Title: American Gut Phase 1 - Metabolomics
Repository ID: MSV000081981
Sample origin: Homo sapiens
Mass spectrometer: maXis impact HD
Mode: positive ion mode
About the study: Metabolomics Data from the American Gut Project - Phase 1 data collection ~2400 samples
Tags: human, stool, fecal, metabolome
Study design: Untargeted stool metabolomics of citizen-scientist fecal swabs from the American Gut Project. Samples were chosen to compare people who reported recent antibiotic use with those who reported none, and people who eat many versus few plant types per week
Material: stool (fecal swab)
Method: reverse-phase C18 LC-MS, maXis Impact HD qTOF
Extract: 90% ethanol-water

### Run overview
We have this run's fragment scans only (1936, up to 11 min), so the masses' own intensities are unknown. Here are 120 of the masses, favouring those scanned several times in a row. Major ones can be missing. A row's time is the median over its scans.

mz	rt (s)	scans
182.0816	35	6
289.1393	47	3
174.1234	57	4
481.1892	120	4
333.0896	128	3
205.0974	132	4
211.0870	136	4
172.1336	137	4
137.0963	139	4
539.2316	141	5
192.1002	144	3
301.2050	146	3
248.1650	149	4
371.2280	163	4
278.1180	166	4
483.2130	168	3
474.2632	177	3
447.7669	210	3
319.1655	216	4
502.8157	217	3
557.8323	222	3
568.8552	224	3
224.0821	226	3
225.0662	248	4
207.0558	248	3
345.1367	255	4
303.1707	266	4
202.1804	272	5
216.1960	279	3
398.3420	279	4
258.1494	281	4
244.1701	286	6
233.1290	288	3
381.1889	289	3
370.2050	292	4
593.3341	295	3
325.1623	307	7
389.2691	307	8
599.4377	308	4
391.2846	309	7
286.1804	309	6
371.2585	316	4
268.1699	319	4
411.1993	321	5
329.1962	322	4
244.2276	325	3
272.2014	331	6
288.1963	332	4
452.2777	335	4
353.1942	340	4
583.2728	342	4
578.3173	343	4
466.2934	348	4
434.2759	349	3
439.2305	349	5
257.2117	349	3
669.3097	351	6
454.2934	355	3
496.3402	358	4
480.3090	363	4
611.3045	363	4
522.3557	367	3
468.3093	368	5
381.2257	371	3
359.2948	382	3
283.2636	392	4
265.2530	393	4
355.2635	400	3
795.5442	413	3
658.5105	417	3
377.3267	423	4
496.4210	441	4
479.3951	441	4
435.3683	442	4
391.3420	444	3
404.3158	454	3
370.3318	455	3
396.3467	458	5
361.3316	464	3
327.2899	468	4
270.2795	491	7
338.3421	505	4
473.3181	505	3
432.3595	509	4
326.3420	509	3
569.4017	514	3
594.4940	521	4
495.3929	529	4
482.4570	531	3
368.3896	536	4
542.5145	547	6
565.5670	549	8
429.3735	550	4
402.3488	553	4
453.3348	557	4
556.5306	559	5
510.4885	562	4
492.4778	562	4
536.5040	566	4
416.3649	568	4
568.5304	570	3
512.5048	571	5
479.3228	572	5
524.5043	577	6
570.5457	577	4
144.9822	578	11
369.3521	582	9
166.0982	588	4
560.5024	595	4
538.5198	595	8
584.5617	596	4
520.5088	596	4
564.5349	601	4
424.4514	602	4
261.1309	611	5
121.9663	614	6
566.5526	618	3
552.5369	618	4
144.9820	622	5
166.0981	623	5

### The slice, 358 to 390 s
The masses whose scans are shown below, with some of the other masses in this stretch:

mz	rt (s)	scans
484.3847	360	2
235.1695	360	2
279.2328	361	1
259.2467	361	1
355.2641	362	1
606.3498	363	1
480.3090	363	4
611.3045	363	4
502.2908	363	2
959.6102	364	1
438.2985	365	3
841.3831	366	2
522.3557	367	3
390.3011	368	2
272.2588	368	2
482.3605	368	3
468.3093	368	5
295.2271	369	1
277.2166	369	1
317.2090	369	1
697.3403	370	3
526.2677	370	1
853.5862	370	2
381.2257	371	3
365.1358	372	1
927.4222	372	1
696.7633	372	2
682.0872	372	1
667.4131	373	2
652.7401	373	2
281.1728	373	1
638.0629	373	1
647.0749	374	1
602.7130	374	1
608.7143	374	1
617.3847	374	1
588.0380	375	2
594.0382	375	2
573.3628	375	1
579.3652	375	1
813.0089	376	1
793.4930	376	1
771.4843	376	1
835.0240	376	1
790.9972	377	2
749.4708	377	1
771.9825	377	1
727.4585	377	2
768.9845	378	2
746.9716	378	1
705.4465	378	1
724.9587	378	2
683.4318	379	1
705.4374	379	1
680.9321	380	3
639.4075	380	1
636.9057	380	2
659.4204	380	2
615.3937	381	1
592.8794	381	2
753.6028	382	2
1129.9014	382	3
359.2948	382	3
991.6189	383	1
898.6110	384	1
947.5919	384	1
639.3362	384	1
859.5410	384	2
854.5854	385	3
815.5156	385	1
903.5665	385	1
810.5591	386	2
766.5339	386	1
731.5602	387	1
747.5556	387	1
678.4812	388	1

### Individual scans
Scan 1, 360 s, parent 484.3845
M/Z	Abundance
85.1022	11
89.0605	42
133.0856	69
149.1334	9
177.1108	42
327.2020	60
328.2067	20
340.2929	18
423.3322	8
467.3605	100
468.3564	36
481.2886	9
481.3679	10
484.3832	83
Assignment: Ion formula probably C24H54NO8+. A better scan would help confirm this.

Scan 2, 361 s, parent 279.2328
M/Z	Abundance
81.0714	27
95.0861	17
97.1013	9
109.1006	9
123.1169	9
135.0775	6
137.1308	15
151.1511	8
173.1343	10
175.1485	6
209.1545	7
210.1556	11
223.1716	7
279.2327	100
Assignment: Composition C18H31O2+; not identified further.

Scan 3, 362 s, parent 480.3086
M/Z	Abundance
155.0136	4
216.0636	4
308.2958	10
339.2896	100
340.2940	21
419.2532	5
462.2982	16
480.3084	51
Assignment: Fragments are those of a lysophosphatidylethanolamine. Mass fits LPE 18:1, C23H46NO7P, as [M+H]+.
Peak assignments:
m/z 216.0636 C5H15NO6P+
m/z 308.2958 C20H38NO+
m/z 339.2896 C21H39O3+
m/z 462.2982 C23H45NO6P+ (loss of H2O)
m/z 480.3084 precursor

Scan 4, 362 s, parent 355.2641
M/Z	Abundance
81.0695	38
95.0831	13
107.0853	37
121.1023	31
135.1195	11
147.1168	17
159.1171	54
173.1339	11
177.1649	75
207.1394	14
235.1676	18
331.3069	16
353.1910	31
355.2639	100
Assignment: Composition C24H35O2+; not identified further. A better scan would help confirm this. Estimated probability 0.95.
Peak assignments:
m/z 81.0695 C6H9+
m/z 107.0853 C8H11+
m/z 147.1168 C11H15+
m/z 159.1171 C12H15+
m/z 177.1649 C13H21+
m/z 355.2639 precursor

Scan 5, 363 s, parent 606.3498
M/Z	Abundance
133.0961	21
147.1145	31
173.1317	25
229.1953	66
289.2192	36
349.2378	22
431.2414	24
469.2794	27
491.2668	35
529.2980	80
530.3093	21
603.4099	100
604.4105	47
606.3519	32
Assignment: Ion formula probably C29H52NO12+. A better scan would help confirm this.

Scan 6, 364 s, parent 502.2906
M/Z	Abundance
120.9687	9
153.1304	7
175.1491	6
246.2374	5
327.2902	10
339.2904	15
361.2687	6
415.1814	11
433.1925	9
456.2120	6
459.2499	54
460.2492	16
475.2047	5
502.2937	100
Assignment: Elutes with scan 3, and together they fit one molecule, C23H46NO7P, as [M+H]+ there and [M+Na]+ here. Likely the lipid LPE 18:1 (C23H46NO7P, [M+Na]+). Estimated probability 0.74.
Peak assignments:
m/z 120.9687 C2H2O4P+
m/z 175.1491 C13H19+
m/z 327.2902 C20H39O3+
m/z 339.2904 C21H39O3+
m/z 459.2499 C21H41NaO7P+ (loss of C2H5N)
m/z 502.2937 precursor

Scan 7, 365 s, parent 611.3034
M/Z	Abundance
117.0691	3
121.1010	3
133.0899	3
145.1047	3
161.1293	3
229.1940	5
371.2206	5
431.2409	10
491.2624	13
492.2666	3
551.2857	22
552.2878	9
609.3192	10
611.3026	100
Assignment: Ion formula probably C29H48NaO12+. A better scan would help confirm this. Estimated probability 0.80.
Peak assignments:
m/z 117.0691 C9H9+
m/z 121.1010 C9H13+
m/z 371.2206 C21H32NaO4+
m/z 431.2409 C23H36NaO6+
m/z 551.2857 C29H43O10+
m/z 611.3026 precursor

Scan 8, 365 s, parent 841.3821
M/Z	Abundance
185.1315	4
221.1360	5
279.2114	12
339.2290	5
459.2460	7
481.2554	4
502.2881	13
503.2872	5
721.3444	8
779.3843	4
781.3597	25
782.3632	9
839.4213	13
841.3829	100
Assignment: Ion formula probably C39H62NaO18+. Another ion of the same compound would help confirm this.

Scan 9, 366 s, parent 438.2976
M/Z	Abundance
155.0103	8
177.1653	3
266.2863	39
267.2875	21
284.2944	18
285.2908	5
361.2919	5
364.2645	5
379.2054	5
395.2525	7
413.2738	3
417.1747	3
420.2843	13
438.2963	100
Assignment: Composition C21H45NO6P+; not identified further.

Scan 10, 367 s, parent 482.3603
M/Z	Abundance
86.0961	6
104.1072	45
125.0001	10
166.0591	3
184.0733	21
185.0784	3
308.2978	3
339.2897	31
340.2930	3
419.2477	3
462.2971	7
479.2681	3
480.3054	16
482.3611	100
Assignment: Likely the lipid LPC O-16:0 (C24H52NO6P, [M+H]+). Estimated probability 0.73.
Peak assignments:
m/z 86.0961 C5H12N+
m/z 104.1072 C5H14NO+
m/z 125.0001 C2H6O4P+
m/z 184.0733 C5H15NO4P+
m/z 339.2897 C21H39O3+
m/z 482.3611 precursor

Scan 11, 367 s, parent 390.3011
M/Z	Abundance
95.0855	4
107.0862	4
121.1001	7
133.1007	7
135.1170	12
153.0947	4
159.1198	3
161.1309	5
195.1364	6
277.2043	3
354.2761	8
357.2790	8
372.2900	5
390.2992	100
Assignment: Composition C24H40NO3+; not identified further.

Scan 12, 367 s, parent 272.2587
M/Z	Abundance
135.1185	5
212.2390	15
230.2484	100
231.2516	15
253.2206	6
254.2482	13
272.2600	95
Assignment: Composition C16H34NO2+; not identified further. A better scan would help confirm this. Estimated probability 0.91.
Peak assignments:
m/z 230.2484 C14H32NO+ (loss of C2H2O)
m/z 254.2482 C16H32NO+ (loss of H2O)
m/z 272.2600 precursor

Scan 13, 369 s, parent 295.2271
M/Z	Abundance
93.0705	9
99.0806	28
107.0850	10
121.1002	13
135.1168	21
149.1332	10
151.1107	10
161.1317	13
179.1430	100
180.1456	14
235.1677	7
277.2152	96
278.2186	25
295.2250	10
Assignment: C18H30O3, seen as [M+H]+: FA 18:3;O.
Peak assignments:
m/z 93.0705 C7H9+
m/z 99.0806 C6H11O+
m/z 107.0850 C8H11+
m/z 135.1168 C10H15+
m/z 149.1332 C11H17+
m/z 161.1317 C12H17+
m/z 179.1430 C12H19O+
m/z 295.2250 precursor

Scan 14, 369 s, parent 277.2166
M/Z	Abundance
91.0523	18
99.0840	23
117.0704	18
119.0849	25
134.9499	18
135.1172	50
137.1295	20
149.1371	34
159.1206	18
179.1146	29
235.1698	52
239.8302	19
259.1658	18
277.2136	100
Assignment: Neutral losses: C3H6 to 235.1698. Small ions: 135.1172 C10H15+, 117.0704 C9H9+.

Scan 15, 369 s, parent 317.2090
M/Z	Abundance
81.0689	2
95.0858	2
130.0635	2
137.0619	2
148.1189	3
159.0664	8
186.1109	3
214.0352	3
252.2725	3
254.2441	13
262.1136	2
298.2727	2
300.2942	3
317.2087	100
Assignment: Appears at about the same time as scan 13, and together they fit one molecule, C18H30O3, as [M+H]+ there and [M+Na]+ here. That would make the ion C18H30NaO3+.

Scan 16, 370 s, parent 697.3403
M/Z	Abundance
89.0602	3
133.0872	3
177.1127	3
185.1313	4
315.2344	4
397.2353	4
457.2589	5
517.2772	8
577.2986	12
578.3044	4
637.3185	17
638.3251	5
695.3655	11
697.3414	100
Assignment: Ion formula probably C33H54NaO14+. A better scan would help confirm this. Estimated probability 0.76.
Peak assignments:
m/z 89.0602 C4H9O2+
m/z 177.1127 C8H17O4+
m/z 397.2353 C23H34NaO4+
m/z 517.2772 C27H42NaO8+
m/z 577.2986 C29H46NaO10+
m/z 637.3185 C31H50NaO12+ (loss of C2H4O2)
m/z 697.3414 precursor

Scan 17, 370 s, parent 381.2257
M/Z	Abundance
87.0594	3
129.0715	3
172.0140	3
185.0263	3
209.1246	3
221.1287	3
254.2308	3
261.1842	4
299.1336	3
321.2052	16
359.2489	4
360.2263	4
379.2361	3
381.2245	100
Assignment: Ion formula probably C19H34NaO6+. A better scan would help confirm this.

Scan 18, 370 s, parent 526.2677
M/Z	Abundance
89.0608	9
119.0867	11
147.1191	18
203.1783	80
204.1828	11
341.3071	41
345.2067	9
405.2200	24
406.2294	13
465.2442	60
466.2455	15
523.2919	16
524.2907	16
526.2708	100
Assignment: Ion formula probably C27H36N5O6+. This spectrum alone may not be enough to confirm it.

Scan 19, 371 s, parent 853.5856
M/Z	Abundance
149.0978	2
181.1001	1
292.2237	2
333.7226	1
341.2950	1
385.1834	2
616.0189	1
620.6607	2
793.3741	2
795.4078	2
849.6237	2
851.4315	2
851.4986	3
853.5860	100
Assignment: Ion formula probably C42H86NaO15+. Another ion of the same compound would help confirm this.

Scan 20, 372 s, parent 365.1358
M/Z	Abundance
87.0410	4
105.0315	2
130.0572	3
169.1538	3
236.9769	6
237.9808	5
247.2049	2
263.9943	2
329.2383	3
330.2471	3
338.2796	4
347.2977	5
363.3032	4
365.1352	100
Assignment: Ion formula probably C20H22NaO5+. A better scan would help confirm this.

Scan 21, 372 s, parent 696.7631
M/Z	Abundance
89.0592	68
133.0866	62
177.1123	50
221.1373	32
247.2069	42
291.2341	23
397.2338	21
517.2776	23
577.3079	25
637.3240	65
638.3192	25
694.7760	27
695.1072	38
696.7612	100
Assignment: Small ions: 89.0592 C4H9O2+. Commonly read as 89.0592 (polyethylene glycol unit), though other structures fit.

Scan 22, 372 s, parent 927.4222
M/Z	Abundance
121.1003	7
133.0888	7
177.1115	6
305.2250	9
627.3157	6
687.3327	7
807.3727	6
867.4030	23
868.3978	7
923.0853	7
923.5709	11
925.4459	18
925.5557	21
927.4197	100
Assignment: Ion formula probably C43H68NaO20+. A better scan would help confirm this.

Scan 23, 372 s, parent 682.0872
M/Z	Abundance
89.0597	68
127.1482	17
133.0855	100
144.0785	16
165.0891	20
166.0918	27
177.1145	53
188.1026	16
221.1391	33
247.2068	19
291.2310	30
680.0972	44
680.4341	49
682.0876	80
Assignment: Small ions: 127.1482 C9H19+, 89.0597 C4H9O2+. Commonly read as 89.0597 (polyethylene glycol unit), though other structures fit.

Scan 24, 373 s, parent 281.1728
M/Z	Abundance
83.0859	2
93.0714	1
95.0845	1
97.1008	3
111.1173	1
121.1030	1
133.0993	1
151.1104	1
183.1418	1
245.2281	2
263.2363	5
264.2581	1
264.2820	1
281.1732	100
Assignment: Composition C14H26NaO4+; not identified further. Another ion of the same compound would help confirm this.

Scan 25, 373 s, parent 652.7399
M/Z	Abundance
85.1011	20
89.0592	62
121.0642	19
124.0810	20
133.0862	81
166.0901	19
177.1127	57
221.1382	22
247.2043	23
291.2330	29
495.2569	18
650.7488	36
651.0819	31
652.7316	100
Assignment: Small ions: 89.0592 C4H9O2+, 85.1011 C6H13+. Commonly read as 89.0592 (polyethylene glycol unit), though other structures fit.

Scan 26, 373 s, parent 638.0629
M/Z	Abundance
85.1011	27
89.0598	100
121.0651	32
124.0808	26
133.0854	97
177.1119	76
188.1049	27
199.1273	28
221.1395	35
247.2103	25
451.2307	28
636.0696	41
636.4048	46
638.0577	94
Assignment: Small ions: 121.0651 C8H9O+, 89.0598 C4H9O2+, 85.1011 C6H13+. Commonly read as 89.0598 (polyethylene glycol unit), though other structures fit.

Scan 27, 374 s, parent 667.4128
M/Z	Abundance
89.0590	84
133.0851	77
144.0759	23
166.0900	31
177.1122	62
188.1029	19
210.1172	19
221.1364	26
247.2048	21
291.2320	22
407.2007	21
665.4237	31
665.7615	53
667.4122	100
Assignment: No annotation.

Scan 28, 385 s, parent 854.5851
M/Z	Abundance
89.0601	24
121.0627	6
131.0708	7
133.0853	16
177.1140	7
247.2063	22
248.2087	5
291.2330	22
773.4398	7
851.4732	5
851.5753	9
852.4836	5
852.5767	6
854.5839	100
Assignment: Ion formula probably C43H84NO15+. A better scan would help confirm this. Estimated probability 0.73.
Peak assignments:
m/z 89.0601 C4H9O2+
m/z 131.0708 C6H11O3+
m/z 177.1140 C11H15NO+•
m/z 247.2063 C17H27O+
m/z 291.2330 C19H31O2+
m/z 854.5839 precursor

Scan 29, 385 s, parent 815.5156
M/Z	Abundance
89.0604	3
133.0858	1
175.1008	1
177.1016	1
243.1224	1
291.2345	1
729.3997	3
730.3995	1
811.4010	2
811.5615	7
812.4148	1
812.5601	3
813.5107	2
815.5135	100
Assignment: Ion formula probably C41H76NaO14+. Another ion of the same compound would help confirm this.

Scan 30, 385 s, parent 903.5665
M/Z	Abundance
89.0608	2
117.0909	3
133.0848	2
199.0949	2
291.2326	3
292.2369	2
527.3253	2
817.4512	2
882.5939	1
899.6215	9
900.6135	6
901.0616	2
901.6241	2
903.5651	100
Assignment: Ion formula probably C45H84NaO16+. Another ion of the same compound would help confirm this.

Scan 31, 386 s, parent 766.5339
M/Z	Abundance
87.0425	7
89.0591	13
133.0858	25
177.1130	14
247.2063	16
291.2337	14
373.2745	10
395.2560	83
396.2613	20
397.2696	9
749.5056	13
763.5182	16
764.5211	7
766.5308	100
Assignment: Ion formula probably C39H76NO13+.

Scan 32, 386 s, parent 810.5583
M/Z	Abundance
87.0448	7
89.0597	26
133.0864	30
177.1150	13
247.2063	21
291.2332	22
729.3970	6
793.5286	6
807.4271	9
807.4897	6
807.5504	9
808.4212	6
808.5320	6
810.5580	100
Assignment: Ion formula probably C41H80NO14+. A better scan would help confirm this. Estimated probability 0.74.
Peak assignments:
m/z 87.0448 C4H7O2+
m/z 89.0597 C4H9O2+
m/z 177.1150 C11H15NO+•
m/z 247.2063 C17H27O+
m/z 291.2332 C19H31O2+
m/z 793.5286 C41H77O14+ (loss of NH3)
m/z 810.5580 precursor

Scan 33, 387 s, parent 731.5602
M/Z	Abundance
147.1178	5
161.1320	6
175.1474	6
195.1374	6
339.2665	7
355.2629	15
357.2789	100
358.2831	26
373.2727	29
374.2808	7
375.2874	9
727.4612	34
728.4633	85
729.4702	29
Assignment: C48H75O5+; most likely C48H74O5 as [M+H]+. No structure assigned.

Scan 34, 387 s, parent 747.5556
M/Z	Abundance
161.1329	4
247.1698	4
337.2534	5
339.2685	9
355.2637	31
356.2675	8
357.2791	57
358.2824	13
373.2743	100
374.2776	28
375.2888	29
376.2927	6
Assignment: Tentatively CC(CCC(=O)O)C1CCC2C3C(O)CC4CC(OC(=O)CCC(C)C5CCC6C7C(O)CC8CC(O)CCC8(C)C7CC(O)C56C)CCC4(C)C3CCC12C or a related isomer (C48H78O8, [M+H-2H2O]+). Estimated probability 0.51.
Peak assignments:
m/z 161.1329 C12H17+
m/z 247.1698 C16H23O2+
m/z 337.2534 C24H33O+
m/z 339.2685 C24H35O+
m/z 355.2637 C24H35O2+
m/z 357.2791 C24H37O2+
m/z 373.2743 C24H37O3+
m/z 375.2888 C24H39O3+

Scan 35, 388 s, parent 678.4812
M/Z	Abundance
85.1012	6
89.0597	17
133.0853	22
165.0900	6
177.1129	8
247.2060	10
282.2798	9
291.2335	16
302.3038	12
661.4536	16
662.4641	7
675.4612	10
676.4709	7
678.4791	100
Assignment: Ion formula probably C35H68NO11+. Estimated probability 0.77.
Peak assignments:
m/z 85.1012 C6H13+
m/z 89.0597 C4H9O2+
m/z 177.1129 C8H17O4+
m/z 247.2060 C17H27O+
m/z 282.2798 C18H36NO+
m/z 661.4536 C35H65O11+ (loss of NH3)
m/z 678.4791 precursor

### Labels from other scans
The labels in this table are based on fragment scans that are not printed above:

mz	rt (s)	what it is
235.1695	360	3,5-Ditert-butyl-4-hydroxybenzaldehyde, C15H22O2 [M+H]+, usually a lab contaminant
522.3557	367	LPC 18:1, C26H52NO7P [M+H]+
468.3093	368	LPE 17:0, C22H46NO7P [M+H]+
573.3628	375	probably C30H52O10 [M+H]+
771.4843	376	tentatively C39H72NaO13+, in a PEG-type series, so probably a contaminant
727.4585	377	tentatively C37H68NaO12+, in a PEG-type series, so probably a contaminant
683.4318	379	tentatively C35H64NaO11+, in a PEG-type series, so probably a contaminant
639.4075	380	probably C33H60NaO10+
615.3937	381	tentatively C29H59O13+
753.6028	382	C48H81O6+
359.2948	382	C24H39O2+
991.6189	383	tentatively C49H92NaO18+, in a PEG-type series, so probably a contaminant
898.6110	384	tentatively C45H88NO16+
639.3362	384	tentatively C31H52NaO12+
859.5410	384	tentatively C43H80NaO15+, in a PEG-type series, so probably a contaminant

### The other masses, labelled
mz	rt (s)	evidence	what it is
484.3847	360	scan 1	tentatively C24H54NO8+
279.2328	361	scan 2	probably C18H31O2+
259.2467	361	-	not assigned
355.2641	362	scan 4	probably C24H35O2+
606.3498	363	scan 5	tentatively C29H52NO12+
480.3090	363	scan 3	LPE 18:1, C23H46NO7P [M+H]+
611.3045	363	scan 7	tentatively C29H48NaO12+
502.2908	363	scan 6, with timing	probably [M+Na]+ of the molecule that gives 480.3090 (LPE 18:1)
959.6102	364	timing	probably [2M+H]+ of the molecule that gives 480.3090 (LPE 18:1)
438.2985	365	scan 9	probably C21H45NO6P+
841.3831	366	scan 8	tentatively C39H62NaO18+
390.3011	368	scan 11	probably C24H40NO3+
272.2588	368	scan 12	probably C16H34NO2+
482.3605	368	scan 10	likely LPC O-16:0, C24H52NO6P [M+H]+
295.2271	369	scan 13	putatively FA 18:3;O, C18H30O3 [M+H]+
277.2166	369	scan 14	not assigned
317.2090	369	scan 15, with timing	probably [M+Na]+ of the molecule that gives 295.2271 (putatively FA 18:3;O)
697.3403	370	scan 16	tentatively C33H54NaO14+
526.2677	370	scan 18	tentatively C27H36N5O6+
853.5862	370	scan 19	tentatively C42H86NaO15+
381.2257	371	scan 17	tentatively C19H34NaO6+
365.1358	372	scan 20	tentatively C20H22NaO5+
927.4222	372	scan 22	tentatively C43H68NaO20+
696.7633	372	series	likely an ethoxylated polymer, in a series 44.026 Da apart in neutral mass
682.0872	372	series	likely an ethoxylated polymer, in a series 44.026 Da apart in neutral mass
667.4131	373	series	likely an ethoxylated polymer, in a series 44.026 Da apart in neutral mass
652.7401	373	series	likely an ethoxylated polymer, in a series 44.026 Da apart in neutral mass
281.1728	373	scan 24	probably C14H26NaO4+
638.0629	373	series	likely an ethoxylated polymer, in a series 44.026 Da apart in neutral mass
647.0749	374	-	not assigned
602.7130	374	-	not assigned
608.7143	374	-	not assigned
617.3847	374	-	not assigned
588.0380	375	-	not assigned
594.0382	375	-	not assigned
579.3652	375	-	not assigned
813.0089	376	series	likely an ethoxylated polymer, in a series 44.026 Da apart in neutral mass
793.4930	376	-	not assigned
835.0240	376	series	likely an ethoxylated polymer, in a series 44.026 Da apart in neutral mass
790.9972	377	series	likely an ethoxylated polymer, in a series 44.026 Da apart in neutral mass
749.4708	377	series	likely an ethoxylated polymer, in a series 44.026 Da apart in neutral mass
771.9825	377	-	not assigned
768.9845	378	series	likely an ethoxylated polymer, in a series 44.026 Da apart in neutral mass
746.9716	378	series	likely an ethoxylated polymer, in a series 44.026 Da apart in neutral mass
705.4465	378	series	likely an ethoxylated polymer, in a series 44.026 Da apart in neutral mass
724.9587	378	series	likely an ethoxylated polymer, in a series 44.026 Da apart in neutral mass
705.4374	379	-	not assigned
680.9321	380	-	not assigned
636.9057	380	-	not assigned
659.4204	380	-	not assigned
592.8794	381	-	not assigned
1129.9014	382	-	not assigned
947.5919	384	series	likely an ethoxylated polymer, in a series 44.026 Da apart in neutral mass
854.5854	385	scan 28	tentatively C43H84NO15+
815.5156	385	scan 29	tentatively C41H76NaO14+, in a PEG-type series, so probably a contaminant
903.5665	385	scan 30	tentatively C45H84NaO16+, in a PEG-type series, so probably a contaminant
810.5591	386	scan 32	tentatively C41H80NO14+
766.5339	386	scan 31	tentatively C39H76NO13+
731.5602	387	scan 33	probably C48H74O5 [M+H]+
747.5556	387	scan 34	tentatively CC(CCC(=O)O)C1CCC2C3C(O)CC4CC(OC(=O)CCC(C)C5CCC6C7C(O)CC8CC(O)CCC8(C)C7CC(O)C56C)CCC4(C)C3CCC12C or an isomer, C48H78O8 [M+H-2H2O]+
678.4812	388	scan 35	tentatively C35H68NO11+

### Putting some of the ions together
- At 363 s, 3 masses probably come from one molecule, LPE 18:1 (C23H46NO7P): 480.3090 [M+H]+, 502.2908 [M+Na]+ and 959.6102 [2M+H]+.
- At 369 s, 2 masses probably come from one molecule, putatively FA 18:3;O (C18H30O3): 295.2271 [M+H]+ and 317.2090 [M+Na]+.